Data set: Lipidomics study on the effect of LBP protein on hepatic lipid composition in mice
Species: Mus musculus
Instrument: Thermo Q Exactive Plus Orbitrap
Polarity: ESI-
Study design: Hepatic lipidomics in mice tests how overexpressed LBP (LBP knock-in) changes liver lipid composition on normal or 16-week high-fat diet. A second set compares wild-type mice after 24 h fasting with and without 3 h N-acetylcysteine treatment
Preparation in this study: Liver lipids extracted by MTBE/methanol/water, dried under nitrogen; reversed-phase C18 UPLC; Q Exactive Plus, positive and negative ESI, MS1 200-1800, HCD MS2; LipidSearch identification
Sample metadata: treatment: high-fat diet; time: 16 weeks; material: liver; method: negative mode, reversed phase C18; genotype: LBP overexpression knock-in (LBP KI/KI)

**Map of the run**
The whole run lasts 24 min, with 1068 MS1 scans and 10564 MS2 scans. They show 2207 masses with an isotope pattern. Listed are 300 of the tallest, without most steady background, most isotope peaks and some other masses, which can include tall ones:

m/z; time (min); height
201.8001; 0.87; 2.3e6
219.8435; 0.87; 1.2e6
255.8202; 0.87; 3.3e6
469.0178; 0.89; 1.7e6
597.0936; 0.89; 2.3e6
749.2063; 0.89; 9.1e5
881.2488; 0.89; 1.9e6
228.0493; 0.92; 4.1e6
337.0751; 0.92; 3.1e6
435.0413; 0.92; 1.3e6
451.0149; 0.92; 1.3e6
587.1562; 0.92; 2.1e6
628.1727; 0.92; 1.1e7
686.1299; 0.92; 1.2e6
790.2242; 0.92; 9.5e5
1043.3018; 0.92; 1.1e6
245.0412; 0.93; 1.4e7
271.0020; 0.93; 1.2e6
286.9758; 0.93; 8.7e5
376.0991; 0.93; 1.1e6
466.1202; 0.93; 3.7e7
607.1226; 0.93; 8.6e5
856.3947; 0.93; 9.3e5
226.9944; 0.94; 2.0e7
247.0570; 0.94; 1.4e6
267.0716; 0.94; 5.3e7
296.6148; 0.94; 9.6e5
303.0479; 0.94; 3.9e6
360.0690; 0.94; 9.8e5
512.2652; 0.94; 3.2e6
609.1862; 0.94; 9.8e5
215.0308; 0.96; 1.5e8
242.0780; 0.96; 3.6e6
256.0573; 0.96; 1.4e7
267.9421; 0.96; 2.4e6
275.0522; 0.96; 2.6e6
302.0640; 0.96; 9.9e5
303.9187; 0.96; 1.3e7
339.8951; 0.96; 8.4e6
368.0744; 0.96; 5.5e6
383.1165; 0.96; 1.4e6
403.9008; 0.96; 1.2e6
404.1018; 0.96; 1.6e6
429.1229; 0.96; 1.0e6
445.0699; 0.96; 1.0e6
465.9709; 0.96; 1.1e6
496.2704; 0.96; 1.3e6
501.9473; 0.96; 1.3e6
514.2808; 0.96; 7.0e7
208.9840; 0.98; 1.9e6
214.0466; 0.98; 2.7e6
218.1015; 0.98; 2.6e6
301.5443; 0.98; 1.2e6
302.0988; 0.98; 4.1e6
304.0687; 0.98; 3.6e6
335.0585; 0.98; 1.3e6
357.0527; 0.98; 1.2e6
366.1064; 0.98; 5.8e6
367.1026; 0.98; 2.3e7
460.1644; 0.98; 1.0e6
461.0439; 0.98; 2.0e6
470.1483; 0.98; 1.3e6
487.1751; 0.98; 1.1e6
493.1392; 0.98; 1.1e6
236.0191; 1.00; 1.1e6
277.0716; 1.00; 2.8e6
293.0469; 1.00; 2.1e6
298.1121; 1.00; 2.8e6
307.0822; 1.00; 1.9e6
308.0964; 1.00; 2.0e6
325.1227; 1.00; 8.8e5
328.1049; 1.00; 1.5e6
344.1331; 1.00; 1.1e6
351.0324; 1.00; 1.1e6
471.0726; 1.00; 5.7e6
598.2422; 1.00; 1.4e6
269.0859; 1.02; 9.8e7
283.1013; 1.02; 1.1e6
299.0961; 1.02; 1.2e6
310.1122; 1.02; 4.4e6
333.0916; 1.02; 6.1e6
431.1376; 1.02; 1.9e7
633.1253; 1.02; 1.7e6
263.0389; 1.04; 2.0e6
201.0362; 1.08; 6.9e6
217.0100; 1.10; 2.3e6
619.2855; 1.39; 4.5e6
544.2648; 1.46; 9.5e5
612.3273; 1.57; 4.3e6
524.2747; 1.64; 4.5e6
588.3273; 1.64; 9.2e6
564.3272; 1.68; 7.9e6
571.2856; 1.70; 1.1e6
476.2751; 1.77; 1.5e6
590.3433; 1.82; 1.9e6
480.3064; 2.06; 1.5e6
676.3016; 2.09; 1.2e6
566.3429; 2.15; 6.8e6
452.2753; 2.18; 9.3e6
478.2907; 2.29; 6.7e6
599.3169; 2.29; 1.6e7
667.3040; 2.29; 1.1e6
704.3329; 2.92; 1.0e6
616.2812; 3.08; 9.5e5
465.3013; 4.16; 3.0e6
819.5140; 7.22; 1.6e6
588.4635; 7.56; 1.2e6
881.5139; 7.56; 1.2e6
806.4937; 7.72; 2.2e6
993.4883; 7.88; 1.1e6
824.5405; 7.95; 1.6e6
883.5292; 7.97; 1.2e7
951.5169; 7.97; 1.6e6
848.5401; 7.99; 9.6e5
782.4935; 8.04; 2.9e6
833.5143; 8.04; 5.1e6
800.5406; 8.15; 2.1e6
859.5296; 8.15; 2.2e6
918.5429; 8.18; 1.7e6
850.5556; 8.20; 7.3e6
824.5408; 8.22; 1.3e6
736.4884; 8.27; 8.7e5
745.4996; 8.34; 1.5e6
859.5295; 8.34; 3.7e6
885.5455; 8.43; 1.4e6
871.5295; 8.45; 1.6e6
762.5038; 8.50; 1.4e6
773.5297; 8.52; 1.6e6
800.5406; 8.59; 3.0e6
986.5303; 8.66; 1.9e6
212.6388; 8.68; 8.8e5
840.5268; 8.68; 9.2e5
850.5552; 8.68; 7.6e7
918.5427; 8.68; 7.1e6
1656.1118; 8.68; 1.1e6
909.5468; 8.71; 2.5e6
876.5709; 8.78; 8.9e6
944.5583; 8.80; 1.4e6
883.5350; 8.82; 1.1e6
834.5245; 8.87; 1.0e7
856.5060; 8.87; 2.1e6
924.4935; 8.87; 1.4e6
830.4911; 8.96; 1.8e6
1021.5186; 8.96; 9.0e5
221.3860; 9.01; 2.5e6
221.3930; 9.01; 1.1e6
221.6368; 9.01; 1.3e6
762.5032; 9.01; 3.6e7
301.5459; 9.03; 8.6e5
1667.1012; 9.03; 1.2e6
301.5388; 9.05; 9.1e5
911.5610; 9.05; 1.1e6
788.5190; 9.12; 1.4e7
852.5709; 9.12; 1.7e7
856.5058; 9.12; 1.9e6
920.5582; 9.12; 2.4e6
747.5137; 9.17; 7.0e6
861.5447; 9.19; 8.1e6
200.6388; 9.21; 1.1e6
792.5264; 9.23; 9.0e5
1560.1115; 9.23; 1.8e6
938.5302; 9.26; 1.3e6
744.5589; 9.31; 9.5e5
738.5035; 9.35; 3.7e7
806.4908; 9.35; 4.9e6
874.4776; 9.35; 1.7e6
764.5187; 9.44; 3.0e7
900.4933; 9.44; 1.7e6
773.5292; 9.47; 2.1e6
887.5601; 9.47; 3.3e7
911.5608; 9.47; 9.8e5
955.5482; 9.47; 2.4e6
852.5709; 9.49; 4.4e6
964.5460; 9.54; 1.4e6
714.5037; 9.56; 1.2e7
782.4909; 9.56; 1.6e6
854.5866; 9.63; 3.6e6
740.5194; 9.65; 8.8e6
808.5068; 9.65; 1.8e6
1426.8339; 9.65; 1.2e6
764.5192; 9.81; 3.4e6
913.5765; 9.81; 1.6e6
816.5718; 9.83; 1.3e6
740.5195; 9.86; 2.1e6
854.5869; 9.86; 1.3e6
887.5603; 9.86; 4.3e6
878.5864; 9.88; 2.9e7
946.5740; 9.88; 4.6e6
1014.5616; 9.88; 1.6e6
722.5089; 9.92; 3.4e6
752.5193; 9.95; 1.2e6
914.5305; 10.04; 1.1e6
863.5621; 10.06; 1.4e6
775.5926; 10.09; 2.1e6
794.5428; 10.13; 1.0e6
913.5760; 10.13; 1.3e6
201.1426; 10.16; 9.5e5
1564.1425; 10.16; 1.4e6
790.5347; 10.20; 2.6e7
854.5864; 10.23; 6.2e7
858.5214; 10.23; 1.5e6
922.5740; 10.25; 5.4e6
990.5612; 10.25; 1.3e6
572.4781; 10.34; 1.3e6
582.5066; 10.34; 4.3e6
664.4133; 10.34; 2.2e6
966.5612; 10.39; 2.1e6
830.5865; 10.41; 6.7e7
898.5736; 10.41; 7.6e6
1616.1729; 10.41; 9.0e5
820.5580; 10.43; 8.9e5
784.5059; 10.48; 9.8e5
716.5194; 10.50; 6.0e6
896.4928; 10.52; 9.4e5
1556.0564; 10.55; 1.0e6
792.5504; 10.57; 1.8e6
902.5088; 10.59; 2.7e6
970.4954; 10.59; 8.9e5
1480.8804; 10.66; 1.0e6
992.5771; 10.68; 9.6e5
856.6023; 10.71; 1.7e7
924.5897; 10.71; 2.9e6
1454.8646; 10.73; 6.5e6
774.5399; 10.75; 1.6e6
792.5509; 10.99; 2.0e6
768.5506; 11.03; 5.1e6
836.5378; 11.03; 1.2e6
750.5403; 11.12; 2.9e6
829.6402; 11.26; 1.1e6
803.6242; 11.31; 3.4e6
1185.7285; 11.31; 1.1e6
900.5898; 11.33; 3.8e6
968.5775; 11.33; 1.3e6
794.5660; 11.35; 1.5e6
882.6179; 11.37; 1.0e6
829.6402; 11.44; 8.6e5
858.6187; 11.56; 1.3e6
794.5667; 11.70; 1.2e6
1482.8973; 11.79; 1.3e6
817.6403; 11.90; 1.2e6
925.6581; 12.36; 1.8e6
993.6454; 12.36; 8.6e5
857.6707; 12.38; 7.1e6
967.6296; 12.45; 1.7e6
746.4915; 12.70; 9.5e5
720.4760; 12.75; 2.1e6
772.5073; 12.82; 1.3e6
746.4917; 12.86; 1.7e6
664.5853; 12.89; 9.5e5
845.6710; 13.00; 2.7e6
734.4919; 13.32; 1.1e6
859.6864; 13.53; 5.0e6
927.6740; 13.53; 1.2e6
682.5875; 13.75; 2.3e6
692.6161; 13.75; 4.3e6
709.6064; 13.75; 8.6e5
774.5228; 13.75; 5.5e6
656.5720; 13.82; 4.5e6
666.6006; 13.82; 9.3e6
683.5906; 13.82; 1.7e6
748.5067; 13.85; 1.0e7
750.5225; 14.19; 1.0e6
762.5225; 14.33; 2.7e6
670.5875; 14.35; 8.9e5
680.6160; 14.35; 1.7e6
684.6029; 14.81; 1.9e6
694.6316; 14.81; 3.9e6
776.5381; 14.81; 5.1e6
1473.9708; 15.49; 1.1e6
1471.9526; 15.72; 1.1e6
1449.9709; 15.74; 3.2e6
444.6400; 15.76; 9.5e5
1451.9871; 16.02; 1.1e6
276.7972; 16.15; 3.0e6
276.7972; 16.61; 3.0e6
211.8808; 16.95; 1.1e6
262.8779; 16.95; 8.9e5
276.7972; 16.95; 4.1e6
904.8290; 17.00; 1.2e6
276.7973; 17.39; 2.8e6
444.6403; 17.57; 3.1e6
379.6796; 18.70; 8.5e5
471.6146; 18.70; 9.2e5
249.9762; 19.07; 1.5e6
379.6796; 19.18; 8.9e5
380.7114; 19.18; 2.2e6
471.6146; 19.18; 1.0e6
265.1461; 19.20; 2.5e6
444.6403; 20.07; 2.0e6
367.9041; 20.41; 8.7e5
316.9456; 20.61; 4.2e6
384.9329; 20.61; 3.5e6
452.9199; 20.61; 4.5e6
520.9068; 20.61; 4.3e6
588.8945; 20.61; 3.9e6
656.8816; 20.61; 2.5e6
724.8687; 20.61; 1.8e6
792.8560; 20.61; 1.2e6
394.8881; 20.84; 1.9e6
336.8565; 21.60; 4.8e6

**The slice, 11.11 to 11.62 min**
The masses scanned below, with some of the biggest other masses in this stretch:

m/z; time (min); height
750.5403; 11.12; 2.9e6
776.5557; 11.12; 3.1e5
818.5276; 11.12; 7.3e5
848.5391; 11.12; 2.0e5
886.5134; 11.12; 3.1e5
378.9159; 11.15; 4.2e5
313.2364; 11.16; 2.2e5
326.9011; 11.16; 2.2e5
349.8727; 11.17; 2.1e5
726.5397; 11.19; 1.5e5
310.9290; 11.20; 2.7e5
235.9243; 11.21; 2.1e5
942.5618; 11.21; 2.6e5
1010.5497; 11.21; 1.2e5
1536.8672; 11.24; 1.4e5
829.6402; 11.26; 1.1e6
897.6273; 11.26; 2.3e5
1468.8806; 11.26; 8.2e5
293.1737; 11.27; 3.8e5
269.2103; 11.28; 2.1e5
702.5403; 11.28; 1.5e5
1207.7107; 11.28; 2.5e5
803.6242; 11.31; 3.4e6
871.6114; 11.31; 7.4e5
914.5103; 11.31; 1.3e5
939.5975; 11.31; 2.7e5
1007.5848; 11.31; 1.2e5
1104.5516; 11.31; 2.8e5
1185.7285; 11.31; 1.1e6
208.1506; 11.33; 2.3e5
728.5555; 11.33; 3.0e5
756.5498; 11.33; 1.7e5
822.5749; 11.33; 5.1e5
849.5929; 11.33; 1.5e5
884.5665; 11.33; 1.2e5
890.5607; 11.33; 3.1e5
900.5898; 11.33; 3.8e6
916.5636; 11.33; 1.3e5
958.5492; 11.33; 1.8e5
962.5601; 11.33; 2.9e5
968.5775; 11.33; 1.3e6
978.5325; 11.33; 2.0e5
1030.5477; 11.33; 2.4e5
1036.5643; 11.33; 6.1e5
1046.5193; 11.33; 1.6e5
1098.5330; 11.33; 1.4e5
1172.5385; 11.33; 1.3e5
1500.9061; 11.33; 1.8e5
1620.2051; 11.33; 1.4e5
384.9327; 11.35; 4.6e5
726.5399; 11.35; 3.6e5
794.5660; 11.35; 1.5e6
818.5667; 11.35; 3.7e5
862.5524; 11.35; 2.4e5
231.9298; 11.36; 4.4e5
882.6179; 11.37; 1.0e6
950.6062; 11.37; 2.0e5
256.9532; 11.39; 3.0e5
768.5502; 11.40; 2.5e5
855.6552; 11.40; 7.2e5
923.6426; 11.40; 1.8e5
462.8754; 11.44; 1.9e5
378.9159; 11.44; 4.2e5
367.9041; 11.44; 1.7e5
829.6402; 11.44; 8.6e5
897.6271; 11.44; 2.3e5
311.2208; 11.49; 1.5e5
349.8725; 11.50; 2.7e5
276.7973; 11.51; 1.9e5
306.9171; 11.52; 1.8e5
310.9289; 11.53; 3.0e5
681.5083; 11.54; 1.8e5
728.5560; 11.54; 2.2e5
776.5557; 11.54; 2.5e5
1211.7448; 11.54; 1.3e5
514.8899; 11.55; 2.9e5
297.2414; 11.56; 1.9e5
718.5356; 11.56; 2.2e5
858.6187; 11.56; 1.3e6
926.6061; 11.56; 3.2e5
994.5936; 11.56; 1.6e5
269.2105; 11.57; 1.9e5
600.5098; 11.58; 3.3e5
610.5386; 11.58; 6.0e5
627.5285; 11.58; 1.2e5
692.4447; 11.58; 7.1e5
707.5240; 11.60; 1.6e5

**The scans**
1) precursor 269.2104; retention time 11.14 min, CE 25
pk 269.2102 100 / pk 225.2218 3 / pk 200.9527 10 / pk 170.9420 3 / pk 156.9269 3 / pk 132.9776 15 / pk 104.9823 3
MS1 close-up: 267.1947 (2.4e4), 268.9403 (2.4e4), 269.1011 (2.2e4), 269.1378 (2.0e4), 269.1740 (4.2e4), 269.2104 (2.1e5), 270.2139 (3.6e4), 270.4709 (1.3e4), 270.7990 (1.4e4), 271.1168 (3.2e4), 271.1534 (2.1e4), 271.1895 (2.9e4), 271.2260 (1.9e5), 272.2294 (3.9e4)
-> Composition C16H29O3-; not identified further. This scan alone may not settle the call.

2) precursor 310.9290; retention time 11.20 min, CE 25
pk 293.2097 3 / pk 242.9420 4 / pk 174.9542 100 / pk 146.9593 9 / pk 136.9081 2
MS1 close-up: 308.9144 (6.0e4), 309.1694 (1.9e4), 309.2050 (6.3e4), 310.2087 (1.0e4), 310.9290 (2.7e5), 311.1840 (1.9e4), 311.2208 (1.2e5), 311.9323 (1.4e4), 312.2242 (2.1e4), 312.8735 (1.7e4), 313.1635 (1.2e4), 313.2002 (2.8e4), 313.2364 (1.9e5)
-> Likely inorganic or metal-containing ion.

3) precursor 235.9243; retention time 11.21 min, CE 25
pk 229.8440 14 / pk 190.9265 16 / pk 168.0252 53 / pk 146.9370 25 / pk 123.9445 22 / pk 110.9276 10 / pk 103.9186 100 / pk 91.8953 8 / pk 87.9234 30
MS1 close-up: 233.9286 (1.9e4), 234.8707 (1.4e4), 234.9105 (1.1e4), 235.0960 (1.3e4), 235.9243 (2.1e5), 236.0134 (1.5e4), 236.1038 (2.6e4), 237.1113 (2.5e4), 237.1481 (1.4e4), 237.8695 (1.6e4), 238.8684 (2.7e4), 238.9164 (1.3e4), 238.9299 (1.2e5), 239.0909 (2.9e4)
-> Likely inorganic or metal-containing ion.

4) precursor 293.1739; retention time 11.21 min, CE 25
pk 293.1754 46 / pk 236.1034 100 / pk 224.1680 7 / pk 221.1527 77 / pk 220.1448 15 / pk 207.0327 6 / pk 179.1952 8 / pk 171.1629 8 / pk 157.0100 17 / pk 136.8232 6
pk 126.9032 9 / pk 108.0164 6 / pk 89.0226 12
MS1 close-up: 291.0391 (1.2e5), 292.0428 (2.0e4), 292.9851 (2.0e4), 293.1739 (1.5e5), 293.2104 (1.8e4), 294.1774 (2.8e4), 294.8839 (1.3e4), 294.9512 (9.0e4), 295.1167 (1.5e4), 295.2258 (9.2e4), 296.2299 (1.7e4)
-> Likely formula C17H26O4 ([M-H]-, ion C17H25O4-). This scan alone may not settle the call.

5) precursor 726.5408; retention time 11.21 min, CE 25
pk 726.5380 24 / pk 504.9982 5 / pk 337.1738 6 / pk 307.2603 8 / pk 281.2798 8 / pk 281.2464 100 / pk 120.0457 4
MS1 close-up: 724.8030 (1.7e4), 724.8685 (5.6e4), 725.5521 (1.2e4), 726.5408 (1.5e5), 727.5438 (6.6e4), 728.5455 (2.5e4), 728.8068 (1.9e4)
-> Likely formula C41H78NO7P ([M-H]-, ion C41H77NO7P-). Likely class: Glycerophospholipids.

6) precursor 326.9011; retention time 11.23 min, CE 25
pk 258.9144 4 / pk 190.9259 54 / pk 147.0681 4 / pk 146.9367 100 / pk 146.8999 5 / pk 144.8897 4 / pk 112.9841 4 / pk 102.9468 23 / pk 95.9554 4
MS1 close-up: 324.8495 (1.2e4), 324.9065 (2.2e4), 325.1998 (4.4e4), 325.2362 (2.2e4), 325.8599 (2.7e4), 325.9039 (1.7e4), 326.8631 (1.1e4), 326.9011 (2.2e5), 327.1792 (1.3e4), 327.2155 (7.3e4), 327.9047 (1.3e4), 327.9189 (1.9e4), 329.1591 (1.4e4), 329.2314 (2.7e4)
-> Likely inorganic or metal-containing ion.

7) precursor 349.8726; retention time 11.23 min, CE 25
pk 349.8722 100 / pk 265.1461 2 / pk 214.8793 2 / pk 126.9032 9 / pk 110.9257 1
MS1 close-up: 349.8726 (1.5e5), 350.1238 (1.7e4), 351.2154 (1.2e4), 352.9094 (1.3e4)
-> Likely inorganic or metal-containing ion.

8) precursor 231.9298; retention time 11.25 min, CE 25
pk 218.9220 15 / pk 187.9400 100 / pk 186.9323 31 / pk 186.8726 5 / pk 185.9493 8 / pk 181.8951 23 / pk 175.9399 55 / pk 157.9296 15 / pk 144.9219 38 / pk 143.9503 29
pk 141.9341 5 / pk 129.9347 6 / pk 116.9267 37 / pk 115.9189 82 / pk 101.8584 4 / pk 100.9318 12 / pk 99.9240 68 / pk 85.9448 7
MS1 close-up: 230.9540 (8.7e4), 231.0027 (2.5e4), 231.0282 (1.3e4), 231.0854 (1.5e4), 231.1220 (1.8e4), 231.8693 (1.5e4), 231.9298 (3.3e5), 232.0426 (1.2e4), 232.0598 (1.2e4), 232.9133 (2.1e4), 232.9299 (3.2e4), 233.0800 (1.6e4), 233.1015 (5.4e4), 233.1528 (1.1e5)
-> Likely inorganic or metal-containing ion.

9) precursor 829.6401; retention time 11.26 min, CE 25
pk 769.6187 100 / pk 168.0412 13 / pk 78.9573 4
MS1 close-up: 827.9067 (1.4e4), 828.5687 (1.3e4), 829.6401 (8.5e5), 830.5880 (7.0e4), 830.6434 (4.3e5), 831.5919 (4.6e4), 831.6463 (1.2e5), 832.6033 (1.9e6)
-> Lipid SM 40:2;O2 (C45H89N2O6P, [M+HCOO]-); chains and positions are not fixed.

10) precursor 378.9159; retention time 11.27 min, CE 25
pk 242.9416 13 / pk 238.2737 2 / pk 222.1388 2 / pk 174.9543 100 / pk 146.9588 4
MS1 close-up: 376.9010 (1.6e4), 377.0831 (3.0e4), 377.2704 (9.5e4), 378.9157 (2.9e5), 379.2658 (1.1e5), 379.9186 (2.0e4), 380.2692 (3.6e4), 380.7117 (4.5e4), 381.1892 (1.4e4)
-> Likely inorganic or metal-containing ion.

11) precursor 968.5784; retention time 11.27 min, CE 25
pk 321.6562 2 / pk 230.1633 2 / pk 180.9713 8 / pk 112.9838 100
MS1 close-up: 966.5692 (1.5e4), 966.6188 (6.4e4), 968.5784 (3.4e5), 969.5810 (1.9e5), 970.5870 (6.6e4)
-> Best ion formula, uncertain: C49H86F3NO12P-. Another ion of the same compound would help confirm this.

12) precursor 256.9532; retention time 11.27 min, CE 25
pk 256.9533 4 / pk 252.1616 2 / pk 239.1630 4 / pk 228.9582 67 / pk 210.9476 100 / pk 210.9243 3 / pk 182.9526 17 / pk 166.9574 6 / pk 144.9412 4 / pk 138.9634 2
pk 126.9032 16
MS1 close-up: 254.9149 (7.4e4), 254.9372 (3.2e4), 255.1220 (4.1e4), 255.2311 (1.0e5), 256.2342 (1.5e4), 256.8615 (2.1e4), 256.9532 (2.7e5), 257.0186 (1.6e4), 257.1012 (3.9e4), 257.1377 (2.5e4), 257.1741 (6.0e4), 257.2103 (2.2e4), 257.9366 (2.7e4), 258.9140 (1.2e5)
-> Likely inorganic or metal-containing ion.

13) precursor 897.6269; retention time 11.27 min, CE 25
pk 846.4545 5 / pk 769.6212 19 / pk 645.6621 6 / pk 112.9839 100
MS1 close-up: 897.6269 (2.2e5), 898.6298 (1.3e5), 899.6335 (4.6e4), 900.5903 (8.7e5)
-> Comes out with scan 9, and the two masses fit one molecule, C45H89N2O6P, as [M+HCOO]- there and [M+HCOO+HCOONa]- here. The ion is then C47H91N2NaO10P-.

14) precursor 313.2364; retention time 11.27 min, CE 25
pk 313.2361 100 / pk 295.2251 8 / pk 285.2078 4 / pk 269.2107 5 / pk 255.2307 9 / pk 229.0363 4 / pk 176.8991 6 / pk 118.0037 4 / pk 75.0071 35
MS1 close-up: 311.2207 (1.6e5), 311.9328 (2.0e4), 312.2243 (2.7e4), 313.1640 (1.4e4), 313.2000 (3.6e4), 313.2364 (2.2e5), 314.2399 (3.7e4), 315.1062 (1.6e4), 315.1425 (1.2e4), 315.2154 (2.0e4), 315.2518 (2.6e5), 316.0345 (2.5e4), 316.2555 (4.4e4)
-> Mass differences fit H2O to 295.2251. Best ion formula, uncertain: C18H33O4-.

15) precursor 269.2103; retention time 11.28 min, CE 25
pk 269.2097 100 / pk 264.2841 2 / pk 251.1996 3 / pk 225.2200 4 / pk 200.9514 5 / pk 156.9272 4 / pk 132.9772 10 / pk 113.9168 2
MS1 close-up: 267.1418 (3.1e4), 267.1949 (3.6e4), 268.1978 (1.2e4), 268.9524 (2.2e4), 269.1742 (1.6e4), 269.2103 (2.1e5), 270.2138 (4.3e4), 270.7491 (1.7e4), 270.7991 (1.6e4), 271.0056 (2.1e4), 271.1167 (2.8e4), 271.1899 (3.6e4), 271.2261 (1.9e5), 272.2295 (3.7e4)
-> Mass differences fit H2O to 251.1996, CO2 to 225.2200. Composition C16H29O3-; not identified further. This scan alone may not settle the call.

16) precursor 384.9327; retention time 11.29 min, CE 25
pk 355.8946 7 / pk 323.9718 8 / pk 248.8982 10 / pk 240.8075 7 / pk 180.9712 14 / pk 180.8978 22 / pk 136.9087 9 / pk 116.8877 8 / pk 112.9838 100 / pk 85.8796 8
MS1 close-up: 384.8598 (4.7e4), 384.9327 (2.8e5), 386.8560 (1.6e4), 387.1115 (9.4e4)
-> Likely inorganic or metal-containing ion.

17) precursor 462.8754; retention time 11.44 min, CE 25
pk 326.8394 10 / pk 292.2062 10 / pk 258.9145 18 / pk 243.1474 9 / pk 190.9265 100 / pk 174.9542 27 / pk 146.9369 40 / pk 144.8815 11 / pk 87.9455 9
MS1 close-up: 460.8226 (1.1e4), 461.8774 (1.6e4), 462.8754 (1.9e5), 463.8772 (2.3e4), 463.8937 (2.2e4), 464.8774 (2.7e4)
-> Likely inorganic or metal-containing ion.

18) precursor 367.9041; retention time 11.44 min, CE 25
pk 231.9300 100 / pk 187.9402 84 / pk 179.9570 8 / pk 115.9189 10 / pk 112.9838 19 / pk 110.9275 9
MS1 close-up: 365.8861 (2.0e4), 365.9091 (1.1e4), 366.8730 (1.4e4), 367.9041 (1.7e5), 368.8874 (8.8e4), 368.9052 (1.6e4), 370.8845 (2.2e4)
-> Likely inorganic or metal-containing ion.

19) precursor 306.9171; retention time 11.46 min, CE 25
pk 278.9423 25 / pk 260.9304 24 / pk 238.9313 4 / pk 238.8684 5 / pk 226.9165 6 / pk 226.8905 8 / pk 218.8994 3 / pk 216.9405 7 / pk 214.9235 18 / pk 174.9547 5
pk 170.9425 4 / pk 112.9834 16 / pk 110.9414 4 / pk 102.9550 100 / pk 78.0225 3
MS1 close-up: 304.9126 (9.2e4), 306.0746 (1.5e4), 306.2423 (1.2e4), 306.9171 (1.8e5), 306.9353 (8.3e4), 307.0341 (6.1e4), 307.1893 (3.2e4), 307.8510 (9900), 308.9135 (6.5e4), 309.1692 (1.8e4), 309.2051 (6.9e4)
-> Likely inorganic or metal-containing ion.

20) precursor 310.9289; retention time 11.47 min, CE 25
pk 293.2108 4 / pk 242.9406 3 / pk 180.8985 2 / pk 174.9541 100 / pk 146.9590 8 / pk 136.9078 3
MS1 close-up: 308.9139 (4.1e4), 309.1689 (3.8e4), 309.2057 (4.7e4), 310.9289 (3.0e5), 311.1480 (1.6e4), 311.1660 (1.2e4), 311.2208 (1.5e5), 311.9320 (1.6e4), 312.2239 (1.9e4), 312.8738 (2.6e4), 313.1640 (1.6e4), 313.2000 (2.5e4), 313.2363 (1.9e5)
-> Likely inorganic or metal-containing ion.

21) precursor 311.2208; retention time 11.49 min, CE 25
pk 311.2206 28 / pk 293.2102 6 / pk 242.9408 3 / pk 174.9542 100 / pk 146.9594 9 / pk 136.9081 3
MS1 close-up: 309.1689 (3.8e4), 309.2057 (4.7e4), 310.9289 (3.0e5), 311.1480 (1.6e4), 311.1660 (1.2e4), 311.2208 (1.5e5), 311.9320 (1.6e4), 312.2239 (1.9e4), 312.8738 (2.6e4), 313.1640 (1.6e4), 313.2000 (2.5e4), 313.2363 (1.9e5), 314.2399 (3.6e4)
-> Best ion formula, uncertain: C18H31O4-. The call may need more than this one scan. Much of the strong signal is not assigned to this ion. The spectrum may be mixed.

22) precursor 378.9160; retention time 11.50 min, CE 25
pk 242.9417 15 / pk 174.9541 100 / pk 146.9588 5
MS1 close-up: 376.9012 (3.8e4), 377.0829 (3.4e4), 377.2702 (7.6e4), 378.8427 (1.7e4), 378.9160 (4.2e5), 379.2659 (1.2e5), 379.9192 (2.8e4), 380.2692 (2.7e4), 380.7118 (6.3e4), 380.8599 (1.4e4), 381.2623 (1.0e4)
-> Likely inorganic or metal-containing ion.

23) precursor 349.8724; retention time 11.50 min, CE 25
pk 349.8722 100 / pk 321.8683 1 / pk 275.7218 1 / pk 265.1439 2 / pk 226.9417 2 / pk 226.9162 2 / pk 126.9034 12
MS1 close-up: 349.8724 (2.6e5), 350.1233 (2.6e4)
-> Likely inorganic or metal-containing ion.

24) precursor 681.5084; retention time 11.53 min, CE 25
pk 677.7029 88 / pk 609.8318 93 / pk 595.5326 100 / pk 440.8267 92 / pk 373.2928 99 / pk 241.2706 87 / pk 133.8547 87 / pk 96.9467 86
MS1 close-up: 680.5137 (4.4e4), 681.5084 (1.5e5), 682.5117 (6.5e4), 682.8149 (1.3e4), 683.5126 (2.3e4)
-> Likely inorganic or metal-containing ion.

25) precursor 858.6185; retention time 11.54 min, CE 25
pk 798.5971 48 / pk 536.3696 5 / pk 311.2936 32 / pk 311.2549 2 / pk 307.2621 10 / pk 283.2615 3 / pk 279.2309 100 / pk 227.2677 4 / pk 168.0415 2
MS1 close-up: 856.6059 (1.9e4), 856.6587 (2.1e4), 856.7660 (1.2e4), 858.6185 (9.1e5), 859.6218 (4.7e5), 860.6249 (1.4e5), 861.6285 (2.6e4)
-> Assigned ions: 798.5971 C45H85NO8P-, 311.2936 C20H39O2-, 307.2621 C20H35O2-, 279.2309 C18H31O2-. Fragments are those of a phosphatidylcholine. Mass fits PC 18:2_20:0, C46H88NO8P, as [M+HCOO]-.

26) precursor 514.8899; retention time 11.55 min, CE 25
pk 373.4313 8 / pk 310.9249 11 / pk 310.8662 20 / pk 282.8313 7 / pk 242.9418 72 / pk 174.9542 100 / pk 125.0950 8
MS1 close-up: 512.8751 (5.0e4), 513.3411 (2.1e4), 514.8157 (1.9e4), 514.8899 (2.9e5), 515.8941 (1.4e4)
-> Likely inorganic or metal-containing ion.

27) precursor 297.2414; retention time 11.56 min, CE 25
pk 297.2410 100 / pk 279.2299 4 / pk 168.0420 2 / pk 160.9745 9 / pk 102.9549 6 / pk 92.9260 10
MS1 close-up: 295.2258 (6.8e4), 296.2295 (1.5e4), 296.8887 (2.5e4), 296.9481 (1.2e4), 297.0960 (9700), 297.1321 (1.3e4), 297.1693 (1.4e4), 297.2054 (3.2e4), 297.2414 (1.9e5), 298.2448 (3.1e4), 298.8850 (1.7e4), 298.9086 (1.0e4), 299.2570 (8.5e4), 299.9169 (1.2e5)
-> Likely inorganic or metal-containing ion.

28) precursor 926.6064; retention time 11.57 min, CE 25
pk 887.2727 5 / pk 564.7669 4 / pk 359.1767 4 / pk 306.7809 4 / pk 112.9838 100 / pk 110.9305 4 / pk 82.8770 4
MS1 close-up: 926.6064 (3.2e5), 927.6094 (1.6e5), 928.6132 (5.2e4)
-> Comes out with scan 25, and together they fit one molecule, C46H88NO8P, as [M+HCOO]- there and [M+HCOO+HCOONa]- here. The ion is then C48H90NNaO12P-.

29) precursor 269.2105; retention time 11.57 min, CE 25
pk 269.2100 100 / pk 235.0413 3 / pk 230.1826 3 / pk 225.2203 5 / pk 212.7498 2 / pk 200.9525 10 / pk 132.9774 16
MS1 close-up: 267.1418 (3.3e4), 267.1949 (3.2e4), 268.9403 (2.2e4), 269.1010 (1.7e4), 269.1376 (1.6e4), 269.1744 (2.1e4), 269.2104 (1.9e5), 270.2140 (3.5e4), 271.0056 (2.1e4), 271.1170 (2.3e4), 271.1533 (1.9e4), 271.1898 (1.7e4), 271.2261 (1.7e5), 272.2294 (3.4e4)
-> Mass differences fit CO2 to 225.2203. Best ion formula, uncertain: C16H29O3-. This scan alone may not settle the call.

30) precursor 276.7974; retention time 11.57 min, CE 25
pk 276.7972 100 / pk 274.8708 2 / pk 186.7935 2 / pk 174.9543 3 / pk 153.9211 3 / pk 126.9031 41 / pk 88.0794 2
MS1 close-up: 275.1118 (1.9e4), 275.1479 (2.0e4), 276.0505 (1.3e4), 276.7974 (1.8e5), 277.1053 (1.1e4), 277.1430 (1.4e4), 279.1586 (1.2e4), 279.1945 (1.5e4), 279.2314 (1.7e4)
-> Likely inorganic or metal-containing ion.

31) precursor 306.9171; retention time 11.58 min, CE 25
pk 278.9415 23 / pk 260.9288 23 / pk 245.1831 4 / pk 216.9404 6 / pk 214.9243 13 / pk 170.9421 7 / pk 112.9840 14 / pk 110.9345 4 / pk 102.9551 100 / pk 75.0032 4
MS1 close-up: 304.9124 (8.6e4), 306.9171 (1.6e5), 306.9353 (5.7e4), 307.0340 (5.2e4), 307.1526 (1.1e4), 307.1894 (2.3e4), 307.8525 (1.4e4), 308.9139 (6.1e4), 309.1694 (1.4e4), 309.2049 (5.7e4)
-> Likely inorganic or metal-containing ion.

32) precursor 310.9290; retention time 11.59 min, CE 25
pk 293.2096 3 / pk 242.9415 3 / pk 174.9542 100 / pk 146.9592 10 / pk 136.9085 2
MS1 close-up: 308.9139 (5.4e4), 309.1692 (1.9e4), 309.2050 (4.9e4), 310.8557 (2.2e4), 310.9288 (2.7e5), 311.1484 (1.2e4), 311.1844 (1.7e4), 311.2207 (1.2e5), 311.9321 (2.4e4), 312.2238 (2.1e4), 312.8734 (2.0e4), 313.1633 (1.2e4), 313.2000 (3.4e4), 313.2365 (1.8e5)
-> Likely inorganic or metal-containing ion.

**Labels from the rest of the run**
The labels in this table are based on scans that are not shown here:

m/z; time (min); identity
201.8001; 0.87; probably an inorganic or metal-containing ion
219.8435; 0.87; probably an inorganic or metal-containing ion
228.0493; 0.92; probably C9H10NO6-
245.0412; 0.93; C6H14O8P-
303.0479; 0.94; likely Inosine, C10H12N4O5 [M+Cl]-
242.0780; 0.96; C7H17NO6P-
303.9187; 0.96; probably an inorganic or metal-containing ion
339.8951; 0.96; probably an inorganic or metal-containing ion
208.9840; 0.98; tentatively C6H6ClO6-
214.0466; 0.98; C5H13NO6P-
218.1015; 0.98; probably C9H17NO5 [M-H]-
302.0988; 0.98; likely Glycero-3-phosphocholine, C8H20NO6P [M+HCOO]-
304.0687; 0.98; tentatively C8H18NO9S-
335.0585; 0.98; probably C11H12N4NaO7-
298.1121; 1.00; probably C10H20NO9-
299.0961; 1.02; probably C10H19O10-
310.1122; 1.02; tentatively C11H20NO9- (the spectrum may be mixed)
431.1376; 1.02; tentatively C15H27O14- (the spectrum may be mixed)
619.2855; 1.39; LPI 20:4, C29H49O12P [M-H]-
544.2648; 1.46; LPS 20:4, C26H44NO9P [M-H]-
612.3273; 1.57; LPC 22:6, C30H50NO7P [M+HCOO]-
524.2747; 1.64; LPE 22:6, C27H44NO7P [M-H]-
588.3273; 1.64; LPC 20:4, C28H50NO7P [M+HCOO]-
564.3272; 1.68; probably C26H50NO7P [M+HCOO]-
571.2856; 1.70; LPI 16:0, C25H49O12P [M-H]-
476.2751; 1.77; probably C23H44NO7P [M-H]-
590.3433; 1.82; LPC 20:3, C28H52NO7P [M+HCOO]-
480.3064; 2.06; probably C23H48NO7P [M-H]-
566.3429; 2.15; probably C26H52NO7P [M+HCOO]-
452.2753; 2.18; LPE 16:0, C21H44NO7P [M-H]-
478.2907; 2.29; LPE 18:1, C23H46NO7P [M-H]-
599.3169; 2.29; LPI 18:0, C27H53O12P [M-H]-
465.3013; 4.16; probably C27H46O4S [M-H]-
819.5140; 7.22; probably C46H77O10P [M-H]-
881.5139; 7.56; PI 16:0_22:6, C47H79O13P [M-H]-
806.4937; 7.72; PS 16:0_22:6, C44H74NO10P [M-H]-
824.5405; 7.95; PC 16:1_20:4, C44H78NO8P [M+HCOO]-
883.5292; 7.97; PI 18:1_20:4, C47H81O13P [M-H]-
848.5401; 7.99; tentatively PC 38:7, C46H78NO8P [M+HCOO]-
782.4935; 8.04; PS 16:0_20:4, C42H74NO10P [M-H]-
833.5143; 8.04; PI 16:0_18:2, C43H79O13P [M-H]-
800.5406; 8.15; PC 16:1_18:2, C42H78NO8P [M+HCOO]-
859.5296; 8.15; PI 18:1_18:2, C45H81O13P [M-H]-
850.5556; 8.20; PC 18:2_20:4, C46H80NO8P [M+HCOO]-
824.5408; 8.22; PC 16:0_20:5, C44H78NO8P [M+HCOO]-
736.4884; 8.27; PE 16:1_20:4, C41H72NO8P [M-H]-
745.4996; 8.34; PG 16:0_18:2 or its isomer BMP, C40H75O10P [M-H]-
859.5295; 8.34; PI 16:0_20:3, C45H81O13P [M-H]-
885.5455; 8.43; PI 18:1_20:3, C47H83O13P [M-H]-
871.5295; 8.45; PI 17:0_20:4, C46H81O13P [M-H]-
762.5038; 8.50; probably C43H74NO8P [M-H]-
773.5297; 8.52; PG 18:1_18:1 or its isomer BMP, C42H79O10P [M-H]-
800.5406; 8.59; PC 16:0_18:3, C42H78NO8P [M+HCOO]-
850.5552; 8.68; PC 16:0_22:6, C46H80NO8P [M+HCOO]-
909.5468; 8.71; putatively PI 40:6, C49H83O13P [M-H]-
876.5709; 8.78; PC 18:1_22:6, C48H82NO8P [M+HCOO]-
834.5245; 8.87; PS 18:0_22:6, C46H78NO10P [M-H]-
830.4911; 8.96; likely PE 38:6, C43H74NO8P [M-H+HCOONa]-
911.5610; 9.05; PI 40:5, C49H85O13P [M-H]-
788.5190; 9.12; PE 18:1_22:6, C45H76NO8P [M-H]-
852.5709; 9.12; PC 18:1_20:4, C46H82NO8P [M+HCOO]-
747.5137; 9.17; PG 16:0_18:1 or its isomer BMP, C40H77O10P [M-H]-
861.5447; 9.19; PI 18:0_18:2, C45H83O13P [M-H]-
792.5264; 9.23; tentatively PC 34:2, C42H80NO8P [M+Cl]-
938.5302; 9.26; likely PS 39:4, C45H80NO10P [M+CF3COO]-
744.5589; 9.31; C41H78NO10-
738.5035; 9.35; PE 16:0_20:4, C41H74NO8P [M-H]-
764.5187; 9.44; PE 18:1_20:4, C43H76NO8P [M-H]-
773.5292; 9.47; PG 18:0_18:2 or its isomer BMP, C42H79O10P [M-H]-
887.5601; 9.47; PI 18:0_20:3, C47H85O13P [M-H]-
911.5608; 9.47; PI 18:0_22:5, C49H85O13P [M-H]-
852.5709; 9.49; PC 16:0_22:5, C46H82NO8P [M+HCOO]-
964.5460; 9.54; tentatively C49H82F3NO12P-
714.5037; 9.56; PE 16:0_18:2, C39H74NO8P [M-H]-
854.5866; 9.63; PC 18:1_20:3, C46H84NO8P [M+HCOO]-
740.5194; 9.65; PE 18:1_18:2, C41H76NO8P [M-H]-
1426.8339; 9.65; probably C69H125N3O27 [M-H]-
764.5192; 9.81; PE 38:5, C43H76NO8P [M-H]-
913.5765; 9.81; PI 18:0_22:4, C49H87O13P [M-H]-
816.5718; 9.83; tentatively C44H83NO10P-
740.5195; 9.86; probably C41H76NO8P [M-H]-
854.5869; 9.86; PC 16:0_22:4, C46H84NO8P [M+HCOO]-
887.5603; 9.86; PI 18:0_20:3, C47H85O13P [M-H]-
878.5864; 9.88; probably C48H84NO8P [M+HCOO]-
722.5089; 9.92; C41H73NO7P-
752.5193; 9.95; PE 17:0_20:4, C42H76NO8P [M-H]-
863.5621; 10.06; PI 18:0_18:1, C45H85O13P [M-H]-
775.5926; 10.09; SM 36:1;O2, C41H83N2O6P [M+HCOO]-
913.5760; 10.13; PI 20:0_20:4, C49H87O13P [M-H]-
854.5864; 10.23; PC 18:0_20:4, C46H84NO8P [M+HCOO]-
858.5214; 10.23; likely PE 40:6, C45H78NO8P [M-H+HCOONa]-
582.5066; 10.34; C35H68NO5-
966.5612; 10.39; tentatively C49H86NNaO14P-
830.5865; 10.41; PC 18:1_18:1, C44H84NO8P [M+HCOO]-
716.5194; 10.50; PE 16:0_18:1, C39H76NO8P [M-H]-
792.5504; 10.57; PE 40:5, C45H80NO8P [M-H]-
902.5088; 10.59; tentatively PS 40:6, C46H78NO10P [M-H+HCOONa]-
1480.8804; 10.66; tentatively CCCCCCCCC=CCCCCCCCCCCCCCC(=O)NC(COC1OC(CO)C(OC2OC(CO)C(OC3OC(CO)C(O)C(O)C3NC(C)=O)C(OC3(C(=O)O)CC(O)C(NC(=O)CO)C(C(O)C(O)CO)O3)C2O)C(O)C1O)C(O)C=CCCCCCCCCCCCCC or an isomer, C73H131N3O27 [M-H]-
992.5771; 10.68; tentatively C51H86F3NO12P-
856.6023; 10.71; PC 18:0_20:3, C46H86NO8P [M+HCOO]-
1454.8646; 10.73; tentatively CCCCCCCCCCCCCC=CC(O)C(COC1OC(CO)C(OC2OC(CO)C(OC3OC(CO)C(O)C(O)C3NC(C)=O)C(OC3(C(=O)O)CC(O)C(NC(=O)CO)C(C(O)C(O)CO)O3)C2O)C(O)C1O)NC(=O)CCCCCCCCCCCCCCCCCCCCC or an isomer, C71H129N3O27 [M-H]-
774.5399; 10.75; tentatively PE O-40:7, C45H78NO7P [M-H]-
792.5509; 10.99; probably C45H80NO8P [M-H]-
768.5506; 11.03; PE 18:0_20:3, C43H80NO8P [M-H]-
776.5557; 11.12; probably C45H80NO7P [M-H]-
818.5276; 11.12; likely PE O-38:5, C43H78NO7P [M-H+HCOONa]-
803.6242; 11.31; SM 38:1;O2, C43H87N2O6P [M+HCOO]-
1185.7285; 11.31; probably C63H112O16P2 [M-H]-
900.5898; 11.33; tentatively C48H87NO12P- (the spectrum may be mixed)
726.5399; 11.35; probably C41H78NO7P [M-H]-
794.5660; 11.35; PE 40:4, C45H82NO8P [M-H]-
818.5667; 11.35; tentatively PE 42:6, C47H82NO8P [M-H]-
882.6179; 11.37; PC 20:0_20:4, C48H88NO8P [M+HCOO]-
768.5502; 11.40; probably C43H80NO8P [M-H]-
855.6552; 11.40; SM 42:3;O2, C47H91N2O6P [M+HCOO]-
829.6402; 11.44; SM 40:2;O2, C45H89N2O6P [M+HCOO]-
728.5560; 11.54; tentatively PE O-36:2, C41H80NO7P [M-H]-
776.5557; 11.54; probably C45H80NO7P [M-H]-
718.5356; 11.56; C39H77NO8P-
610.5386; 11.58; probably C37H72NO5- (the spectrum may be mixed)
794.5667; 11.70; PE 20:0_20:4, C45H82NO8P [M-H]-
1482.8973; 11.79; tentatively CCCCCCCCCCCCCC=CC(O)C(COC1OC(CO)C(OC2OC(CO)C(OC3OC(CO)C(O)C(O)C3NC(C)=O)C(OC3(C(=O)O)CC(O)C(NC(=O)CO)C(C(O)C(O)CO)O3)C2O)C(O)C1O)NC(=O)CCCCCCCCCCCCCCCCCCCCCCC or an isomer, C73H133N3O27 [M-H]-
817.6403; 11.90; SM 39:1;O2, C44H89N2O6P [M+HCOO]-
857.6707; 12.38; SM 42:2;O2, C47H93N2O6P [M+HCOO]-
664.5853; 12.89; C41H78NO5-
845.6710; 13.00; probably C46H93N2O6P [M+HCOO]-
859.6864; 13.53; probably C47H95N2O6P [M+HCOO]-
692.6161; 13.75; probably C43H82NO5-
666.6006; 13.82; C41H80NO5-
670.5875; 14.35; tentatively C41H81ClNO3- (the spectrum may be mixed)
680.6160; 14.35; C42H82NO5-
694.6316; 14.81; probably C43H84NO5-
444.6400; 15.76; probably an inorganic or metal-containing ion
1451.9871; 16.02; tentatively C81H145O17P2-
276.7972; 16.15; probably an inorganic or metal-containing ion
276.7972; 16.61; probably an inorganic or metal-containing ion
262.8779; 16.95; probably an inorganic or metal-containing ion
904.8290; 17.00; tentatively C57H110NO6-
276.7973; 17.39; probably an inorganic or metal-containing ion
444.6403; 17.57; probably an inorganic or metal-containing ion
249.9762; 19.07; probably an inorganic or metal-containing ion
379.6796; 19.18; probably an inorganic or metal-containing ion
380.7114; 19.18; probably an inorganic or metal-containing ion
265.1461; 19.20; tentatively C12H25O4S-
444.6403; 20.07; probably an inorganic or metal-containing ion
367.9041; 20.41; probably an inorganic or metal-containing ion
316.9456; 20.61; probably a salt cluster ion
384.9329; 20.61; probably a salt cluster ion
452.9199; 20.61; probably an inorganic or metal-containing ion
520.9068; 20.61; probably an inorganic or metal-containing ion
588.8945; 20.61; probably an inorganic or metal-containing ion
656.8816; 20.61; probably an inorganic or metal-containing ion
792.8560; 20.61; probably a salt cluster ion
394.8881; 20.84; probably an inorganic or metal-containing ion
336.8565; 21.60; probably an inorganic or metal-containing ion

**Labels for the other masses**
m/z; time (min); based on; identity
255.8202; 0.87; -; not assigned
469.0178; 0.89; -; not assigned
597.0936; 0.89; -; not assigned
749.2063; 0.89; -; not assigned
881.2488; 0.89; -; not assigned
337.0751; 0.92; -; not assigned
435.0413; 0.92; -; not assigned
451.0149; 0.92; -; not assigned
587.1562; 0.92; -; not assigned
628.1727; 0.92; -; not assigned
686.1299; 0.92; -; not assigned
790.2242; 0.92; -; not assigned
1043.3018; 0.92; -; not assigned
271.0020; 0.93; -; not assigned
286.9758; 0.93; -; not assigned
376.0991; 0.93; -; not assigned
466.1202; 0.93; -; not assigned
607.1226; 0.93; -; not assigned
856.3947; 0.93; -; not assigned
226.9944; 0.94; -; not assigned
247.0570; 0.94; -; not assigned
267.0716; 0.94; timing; probably [M-H]- of the molecule that gives 303.0479 (likely Inosine)
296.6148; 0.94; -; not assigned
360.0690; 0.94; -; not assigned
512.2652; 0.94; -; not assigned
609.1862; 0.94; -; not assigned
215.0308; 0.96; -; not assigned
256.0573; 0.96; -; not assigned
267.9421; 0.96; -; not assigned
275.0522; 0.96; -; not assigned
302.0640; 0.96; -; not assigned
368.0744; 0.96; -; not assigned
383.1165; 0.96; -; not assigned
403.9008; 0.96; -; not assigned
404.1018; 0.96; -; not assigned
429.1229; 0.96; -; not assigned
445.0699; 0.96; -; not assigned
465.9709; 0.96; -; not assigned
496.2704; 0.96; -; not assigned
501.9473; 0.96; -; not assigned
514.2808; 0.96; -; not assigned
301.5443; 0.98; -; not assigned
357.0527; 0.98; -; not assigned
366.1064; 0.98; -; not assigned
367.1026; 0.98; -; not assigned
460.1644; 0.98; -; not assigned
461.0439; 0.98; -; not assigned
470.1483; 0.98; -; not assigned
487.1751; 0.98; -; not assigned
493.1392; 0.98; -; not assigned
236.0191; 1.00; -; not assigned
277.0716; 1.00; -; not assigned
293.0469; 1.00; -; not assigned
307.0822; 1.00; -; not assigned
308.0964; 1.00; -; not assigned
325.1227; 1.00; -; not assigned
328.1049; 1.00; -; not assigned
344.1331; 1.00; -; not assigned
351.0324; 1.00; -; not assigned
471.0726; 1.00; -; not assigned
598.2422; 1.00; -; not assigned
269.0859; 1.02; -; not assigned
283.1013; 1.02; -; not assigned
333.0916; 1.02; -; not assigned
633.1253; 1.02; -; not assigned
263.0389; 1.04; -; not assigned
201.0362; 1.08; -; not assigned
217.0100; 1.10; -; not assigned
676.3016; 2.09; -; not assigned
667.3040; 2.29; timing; probably [M-H+HCOONa]- of the molecule that gives 599.3169 (LPI 18:0)
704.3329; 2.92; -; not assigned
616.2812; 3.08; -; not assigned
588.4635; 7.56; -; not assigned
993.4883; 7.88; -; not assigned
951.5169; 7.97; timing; probably [M-H+HCOONa]- of the molecule that gives 883.5292 (PI 18:1_20:4)
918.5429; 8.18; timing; probably [M+HCOO+HCOONa]- of the molecule that gives 850.5556 (PC 18:2_20:4)
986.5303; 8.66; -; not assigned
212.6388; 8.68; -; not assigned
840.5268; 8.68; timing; probably [M+Cl]- of the molecule that gives 850.5552 (PC 16:0_22:6)
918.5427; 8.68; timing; probably [M+HCOO+HCOONa]- of the molecule that gives 850.5552 (PC 16:0_22:6)
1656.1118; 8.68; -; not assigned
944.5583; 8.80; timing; probably [M+HCOO+HCOONa]- of the molecule that gives 876.5709 (PC 18:1_22:6)
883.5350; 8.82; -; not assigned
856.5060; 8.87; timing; probably [M+Na-2H]- of the molecule that gives 834.5245 (PS 18:0_22:6)
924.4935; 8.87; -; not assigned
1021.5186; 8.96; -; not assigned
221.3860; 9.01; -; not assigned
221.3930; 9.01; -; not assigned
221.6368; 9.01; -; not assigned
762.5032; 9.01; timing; probably [M-H]- of the molecule that gives 830.4911 (likely PE 38:6)
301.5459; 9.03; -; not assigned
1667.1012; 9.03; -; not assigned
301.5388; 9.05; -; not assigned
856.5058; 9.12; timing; probably [M-H+HCOONa]- of the molecule that gives 788.5190 (PE 18:1_22:6)
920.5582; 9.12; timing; probably [M+HCOO+HCOONa]- of the molecule that gives 852.5709 (PC 18:1_20:4)
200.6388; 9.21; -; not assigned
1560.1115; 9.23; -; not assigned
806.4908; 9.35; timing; probably [M-H+HCOONa]- of the molecule that gives 738.5035 (PE 16:0_20:4)
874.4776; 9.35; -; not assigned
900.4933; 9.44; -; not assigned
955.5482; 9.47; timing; probably [M-H+HCOONa]- of the molecule that gives 887.5601 (PI 18:0_20:3)
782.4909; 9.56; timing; probably [M-H+HCOONa]- of the molecule that gives 714.5037 (PE 16:0_18:2)
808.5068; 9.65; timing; probably [M-H+HCOONa]- of the molecule that gives 740.5194 (PE 18:1_18:2)
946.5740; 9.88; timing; probably [M+HCOO+HCOONa]- of the molecule that gives 878.5864 (C48H84NO8P)
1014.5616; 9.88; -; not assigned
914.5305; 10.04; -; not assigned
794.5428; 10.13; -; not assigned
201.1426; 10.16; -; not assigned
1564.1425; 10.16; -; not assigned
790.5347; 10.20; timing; probably [M-H]- of the molecule that gives 858.5214 (likely PE 40:6)
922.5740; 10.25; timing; probably [M+HCOO+HCOONa]- of the molecule that gives 854.5864 (PC 18:0_20:4)
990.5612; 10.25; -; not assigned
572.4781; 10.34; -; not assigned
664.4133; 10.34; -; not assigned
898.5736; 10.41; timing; probably [M+HCOO+HCOONa]- of the molecule that gives 830.5865 (PC 18:1_18:1)
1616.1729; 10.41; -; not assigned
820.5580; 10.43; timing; probably [M+Cl]- of the molecule that gives 830.5865 (PC 18:1_18:1)
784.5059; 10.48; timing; probably [M-H+HCOONa]- of the molecule that gives 716.5194 (PE 16:0_18:1)
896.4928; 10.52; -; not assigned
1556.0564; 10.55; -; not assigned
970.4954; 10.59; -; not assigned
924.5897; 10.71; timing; probably [M+HCOO+HCOONa]- of the molecule that gives 856.6023 (PC 18:0_20:3)
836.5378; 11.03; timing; probably [M-H+HCOONa]- of the molecule that gives 768.5506 (PE 18:0_20:3)
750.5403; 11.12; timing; probably [M-H]- of the molecule that gives 818.5276 (likely PE O-38:5)
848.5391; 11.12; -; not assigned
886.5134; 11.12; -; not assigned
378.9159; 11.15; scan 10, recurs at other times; probably an inorganic or metal-containing ion (perhaps background, or a peak's tail)
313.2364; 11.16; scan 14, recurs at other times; tentatively C18H33O4- (perhaps background, or a peak's tail)
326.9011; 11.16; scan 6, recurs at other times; probably an inorganic or metal-containing ion (perhaps background, or a peak's tail)
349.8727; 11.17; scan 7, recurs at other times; probably an inorganic or metal-containing ion (perhaps background, or a peak's tail)
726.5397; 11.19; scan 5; probably C41H78NO7P [M-H]-
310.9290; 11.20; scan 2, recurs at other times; probably an inorganic or metal-containing ion (perhaps background, or a peak's tail)
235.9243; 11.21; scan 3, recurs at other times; probably an inorganic or metal-containing ion (perhaps background, or a peak's tail)
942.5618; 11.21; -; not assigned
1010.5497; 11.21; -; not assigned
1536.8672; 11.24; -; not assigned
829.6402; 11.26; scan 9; SM 40:2;O2, C45H89N2O6P [M+HCOO]-
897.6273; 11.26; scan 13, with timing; probably [M+HCOO+HCOONa]- of the molecule that gives 829.6402 (SM 40:2;O2)
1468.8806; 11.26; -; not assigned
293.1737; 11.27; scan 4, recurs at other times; probably C17H26O4 [M-H]- (perhaps background, or a peak's tail)
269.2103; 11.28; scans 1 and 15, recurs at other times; probably C16H29O3- (perhaps background, or a peak's tail)
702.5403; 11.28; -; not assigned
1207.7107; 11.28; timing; probably [M+Na-2H]- of the molecule that gives 1185.7285 (C63H112O16P2)
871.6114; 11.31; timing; probably [M+HCOO+HCOONa]- of the molecule that gives 803.6242 (SM 38:1;O2)
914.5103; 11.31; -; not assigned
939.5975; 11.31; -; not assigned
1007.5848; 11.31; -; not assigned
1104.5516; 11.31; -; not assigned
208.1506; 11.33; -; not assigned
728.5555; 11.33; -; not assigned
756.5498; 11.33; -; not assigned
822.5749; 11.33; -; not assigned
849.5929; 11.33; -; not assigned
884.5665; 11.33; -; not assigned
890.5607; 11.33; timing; probably [M+Cl]- of the molecule that gives 900.5898 (tentatively C47H86NO10P)
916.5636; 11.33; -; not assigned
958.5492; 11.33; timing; probably [M+Cl]- of the molecule that gives 968.5775 (tentatively C48H85F3NO10P)
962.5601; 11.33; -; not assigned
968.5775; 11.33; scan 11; tentatively C49H86F3NO12P-, which with 958.5492 and 1036.5643 fits [M+HCOO]- of C48H85F3NO10P
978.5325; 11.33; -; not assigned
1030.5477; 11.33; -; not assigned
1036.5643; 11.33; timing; probably [M+HCOO+HCOONa]- of the molecule that gives 968.5775 (tentatively C48H85F3NO10P)
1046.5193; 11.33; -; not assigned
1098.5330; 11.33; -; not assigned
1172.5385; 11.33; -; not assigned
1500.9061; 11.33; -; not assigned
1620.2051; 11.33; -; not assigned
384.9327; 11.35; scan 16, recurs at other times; probably an inorganic or metal-containing ion (perhaps background, or a peak's tail)
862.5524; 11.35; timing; probably [M-H+HCOONa]- of the molecule that gives 794.5660 (PE 40:4)
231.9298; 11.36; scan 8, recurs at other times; probably an inorganic or metal-containing ion (perhaps background, or a peak's tail)
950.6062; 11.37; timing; probably [M+HCOO+HCOONa]- of the molecule that gives 882.6179 (PC 20:0_20:4)
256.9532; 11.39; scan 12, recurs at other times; probably an inorganic or metal-containing ion (perhaps background, or a peak's tail)
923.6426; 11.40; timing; probably [M+HCOO+HCOONa]- of the molecule that gives 855.6552 (SM 42:3;O2)
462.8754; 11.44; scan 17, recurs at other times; probably an inorganic or metal-containing ion (perhaps background, or a peak's tail)
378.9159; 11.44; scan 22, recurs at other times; probably an inorganic or metal-containing ion (perhaps background, or a peak's tail)
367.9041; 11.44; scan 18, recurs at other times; probably an inorganic or metal-containing ion (perhaps background, or a peak's tail)
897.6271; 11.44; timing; probably [M+HCOO+HCOONa]- of the molecule that gives 829.6402 (SM 40:2;O2)
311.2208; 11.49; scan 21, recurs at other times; tentatively C18H31O4- (the spectrum may be mixed) (perhaps background, or a peak's tail)
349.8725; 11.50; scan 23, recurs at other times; probably an inorganic or metal-containing ion (perhaps background, or a peak's tail)
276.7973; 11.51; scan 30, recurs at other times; probably an inorganic or metal-containing ion (perhaps background, or a peak's tail)
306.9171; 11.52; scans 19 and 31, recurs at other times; probably an inorganic or metal-containing ion (perhaps background, or a peak's tail)
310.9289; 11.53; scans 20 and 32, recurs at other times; probably an inorganic or metal-containing ion (perhaps background, or a peak's tail)
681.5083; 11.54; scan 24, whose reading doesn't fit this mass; not assigned
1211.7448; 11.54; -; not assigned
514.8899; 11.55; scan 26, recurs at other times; probably an inorganic or metal-containing ion (perhaps background, or a peak's tail)
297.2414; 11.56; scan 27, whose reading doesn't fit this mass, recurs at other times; not assigned (perhaps background, or a peak's tail)
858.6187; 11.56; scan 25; PC 18:2_20:0, C46H88NO8P [M+HCOO]-
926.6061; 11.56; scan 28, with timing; probably [M+HCOO+HCOONa]- of the molecule that gives 858.6187 (PC 18:2_20:0)
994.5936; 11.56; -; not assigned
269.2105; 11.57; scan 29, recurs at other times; tentatively C16H29O3- (perhaps background, or a peak's tail)
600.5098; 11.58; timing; probably [M+Cl]- of the molecule that gives 610.5386 (C36H71NO3)
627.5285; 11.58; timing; probably [M+NO3]- of the molecule that gives 610.5386 (C36H71NO3)
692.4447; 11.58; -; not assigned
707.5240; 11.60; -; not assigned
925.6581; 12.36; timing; probably [M+HCOO+HCOONa]- of the molecule that gives 857.6707 (SM 42:2;O2)
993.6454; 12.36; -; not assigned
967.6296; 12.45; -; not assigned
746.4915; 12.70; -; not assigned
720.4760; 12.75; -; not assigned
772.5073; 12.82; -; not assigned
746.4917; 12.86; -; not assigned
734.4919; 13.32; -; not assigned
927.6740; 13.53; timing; probably [M+HCOO+HCOONa]- of the molecule that gives 859.6864 (C47H95N2O6P)
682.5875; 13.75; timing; probably [M+Cl]- of the molecule that gives 692.6161 (C42H81NO3)
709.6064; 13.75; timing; probably [M+NO3]- of the molecule that gives 692.6161 (C42H81NO3)
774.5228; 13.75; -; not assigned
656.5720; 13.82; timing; probably [M+Cl]- of the molecule that gives 666.6006 (C40H79NO3)
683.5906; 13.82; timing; probably [M+NO3]- of the molecule that gives 666.6006 (C40H79NO3)
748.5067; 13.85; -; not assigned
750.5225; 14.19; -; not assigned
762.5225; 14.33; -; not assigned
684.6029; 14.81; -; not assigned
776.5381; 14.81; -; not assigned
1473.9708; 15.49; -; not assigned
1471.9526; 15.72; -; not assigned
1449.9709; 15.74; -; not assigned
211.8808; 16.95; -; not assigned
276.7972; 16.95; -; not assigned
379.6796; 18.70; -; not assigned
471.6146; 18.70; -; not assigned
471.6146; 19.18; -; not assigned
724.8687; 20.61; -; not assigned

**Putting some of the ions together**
- At 0.94 min, 2 masses probably come from one molecule, likely Inosine (C10H12N4O5): 303.0479 [M+Cl]- and 267.0716 [M-H]-.
- At 2.29 min, 2 masses probably come from one molecule, LPI 18:0 (C27H53O12P): 599.3169 [M-H]- and 667.3040 [M-H+HCOONa]-.
- At 7.97 min, 2 masses probably come from one molecule, PI 18:1_20:4 (C47H81O13P): 883.5292 [M-H]- and 951.5169 [M-H+HCOONa]-.
- At 8.20 min, 2 masses probably come from one molecule, PC 18:2_20:4 (C46H80NO8P): 850.5556 [M+HCOO]- and 918.5429 [M+HCOO+HCOONa]-.
- At 8.68 min, 3 masses probably come from one molecule, PC 16:0_22:6 (C46H80NO8P): 850.5552 [M+HCOO]-, 840.5268 [M+Cl]- and 918.5427 [M+HCOO+HCOONa]-.
- At 8.78 min, 2 masses probably come from one molecule, PC 18:1_22:6 (C48H82NO8P): 876.5709 [M+HCOO]- and 944.5583 [M+HCOO+HCOONa]-.
- At 8.87 min, 2 masses probably come from one molecule, PS 18:0_22:6 (C46H78NO10P): 834.5245 [M-H]- and 856.5060 [M+Na-2H]-.
- At 8.96 min, 2 masses probably come from one molecule, likely PE 38:6 (C43H74NO8P): 830.4911 [M-H+HCOONa]- and 762.5032 [M-H]-.
- At 9.12 min, 2 masses probably come from one molecule, PC 18:1_20:4 (C46H82NO8P): 852.5709 [M+HCOO]- and 920.5582 [M+HCOO+HCOONa]-.
- At 9.12 min, 2 masses probably come from one molecule, PE 18:1_22:6 (C45H76NO8P): 788.5190 [M-H]- and 856.5058 [M-H+HCOONa]-.
- At 9.35 min, 2 masses probably come from one molecule, PE 16:0_20:4 (C41H74NO8P): 738.5035 [M-H]- and 806.4908 [M-H+HCOONa]-.
- At 9.47 min, 2 masses probably come from one molecule, PI 18:0_20:3 (C47H85O13P): 887.5601 [M-H]- and 955.5482 [M-H+HCOONa]-.
- At 9.56 min, 2 masses probably come from one molecule, PE 16:0_18:2 (C39H74NO8P): 714.5037 [M-H]- and 782.4909 [M-H+HCOONa]-.
- At 9.65 min, 2 masses probably come from one molecule, PE 18:1_18:2 (C41H76NO8P): 740.5194 [M-H]- and 808.5068 [M-H+HCOONa]-.
- At 9.88 min, 2 masses probably come from one molecule, C48H84NO8P: 878.5864 [M+HCOO]- and 946.5740 [M+HCOO+HCOONa]-.
- At 10.23 min, 2 masses probably come from one molecule, PC 18:0_20:4 (C46H84NO8P): 854.5864 [M+HCOO]- and 922.5740 [M+HCOO+HCOONa]-.
- At 10.23 min, 2 masses probably come from one molecule, likely PE 40:6 (C45H78NO8P): 858.5214 [M-H+HCOONa]- and 790.5347 [M-H]-.
- At 10.41 min, 3 masses probably come from one molecule, PC 18:1_18:1 (C44H84NO8P): 830.5865 [M+HCOO]-, 820.5580 [M+Cl]- and 898.5736 [M+HCOO+HCOONa]-.
- At 10.50 min, 2 masses probably come from one molecule, PE 16:0_18:1 (C39H76NO8P): 716.5194 [M-H]- and 784.5059 [M-H+HCOONa]-.
- At 10.71 min, 2 masses probably come from one molecule, PC 18:0_20:3 (C46H86NO8P): 856.6023 [M+HCOO]- and 924.5897 [M+HCOO+HCOONa]-.
- At 11.03 min, 2 masses probably come from one molecule, PE 18:0_20:3 (C43H80NO8P): 768.5506 [M-H]- and 836.5378 [M-H+HCOONa]-.
- At 11.12 min, 2 masses probably come from one molecule, likely PE O-38:5 (C43H78NO7P): 818.5276 [M-H+HCOONa]- and 750.5403 [M-H]-.
- At 11.26 min, 2 masses probably come from one molecule, SM 40:2;O2 (C45H89N2O6P): 829.6402 [M+HCOO]- and 897.6273 [M+HCOO+HCOONa]-.
- At 11.31 min, 2 masses probably come from one molecule, SM 38:1;O2 (C43H87N2O6P): 803.6242 [M+HCOO]- and 871.6114 [M+HCOO+HCOONa]-.
- At 11.31 min, 2 masses probably come from one molecule, C63H112O16P2: 1185.7285 [M-H]- and 1207.7107 [M+Na-2H]-.
- At 11.33 min, 3 masses probably come from one molecule, C48H85F3NO10P: 968.5775 [M+HCOO]-, 958.5492 [M+Cl]- and 1036.5643 [M+HCOO+HCOONa]-.
- At 11.33 min, 2 masses probably come from one molecule, C47H86NO10P: 900.5898 [M+HCOO]- and 890.5607 [M+Cl]-.
- At 11.35 min, 2 masses probably come from one molecule, PE 40:4 (C45H82NO8P): 794.5660 [M-H]- and 862.5524 [M-H+HCOONa]-.
- At 11.37 min, 2 masses probably come from one molecule, PC 20:0_20:4 (C48H88NO8P): 882.6179 [M+HCOO]- and 950.6062 [M+HCOO+HCOONa]-.
- At 11.40 min, 2 masses probably come from one molecule, SM 42:3;O2 (C47H91N2O6P): 855.6552 [M+HCOO]- and 923.6426 [M+HCOO+HCOONa]-.
- At 11.44 min, 2 masses probably come from one molecule, SM 40:2;O2 (C45H89N2O6P): 829.6402 [M+HCOO]- and 897.6271 [M+HCOO+HCOONa]-.
- At 11.56 min, 2 masses probably come from one molecule, PC 18:2_20:0 (C46H88NO8P): 858.6187 [M+HCOO]- and 926.6061 [M+HCOO+HCOONa]-.
- At 11.58 min, 3 masses probably come from one molecule, C36H71NO3: 610.5386 [M+HCOO]-, 600.5098 [M+Cl]- and 627.5285 [M+NO3]-.
- At 12.38 min, 2 masses probably come from one molecule, SM 42:2;O2 (C47H93N2O6P): 857.6707 [M+HCOO]- and 925.6581 [M+HCOO+HCOONa]-.
- At 13.53 min, 2 masses probably come from one molecule, C47H95N2O6P: 859.6864 [M+HCOO]- and 927.6740 [M+HCOO+HCOONa]-.
- At 13.75 min, 3 masses probably come from one molecule, C42H81NO3: 692.6161 [M+HCOO]-, 682.5875 [M+Cl]- and 709.6064 [M+NO3]-.
- At 13.82 min, 3 masses probably come from one molecule, C40H79NO3: 666.6006 [M+HCOO]-, 656.5720 [M+Cl]- and 683.5906 [M+NO3]-.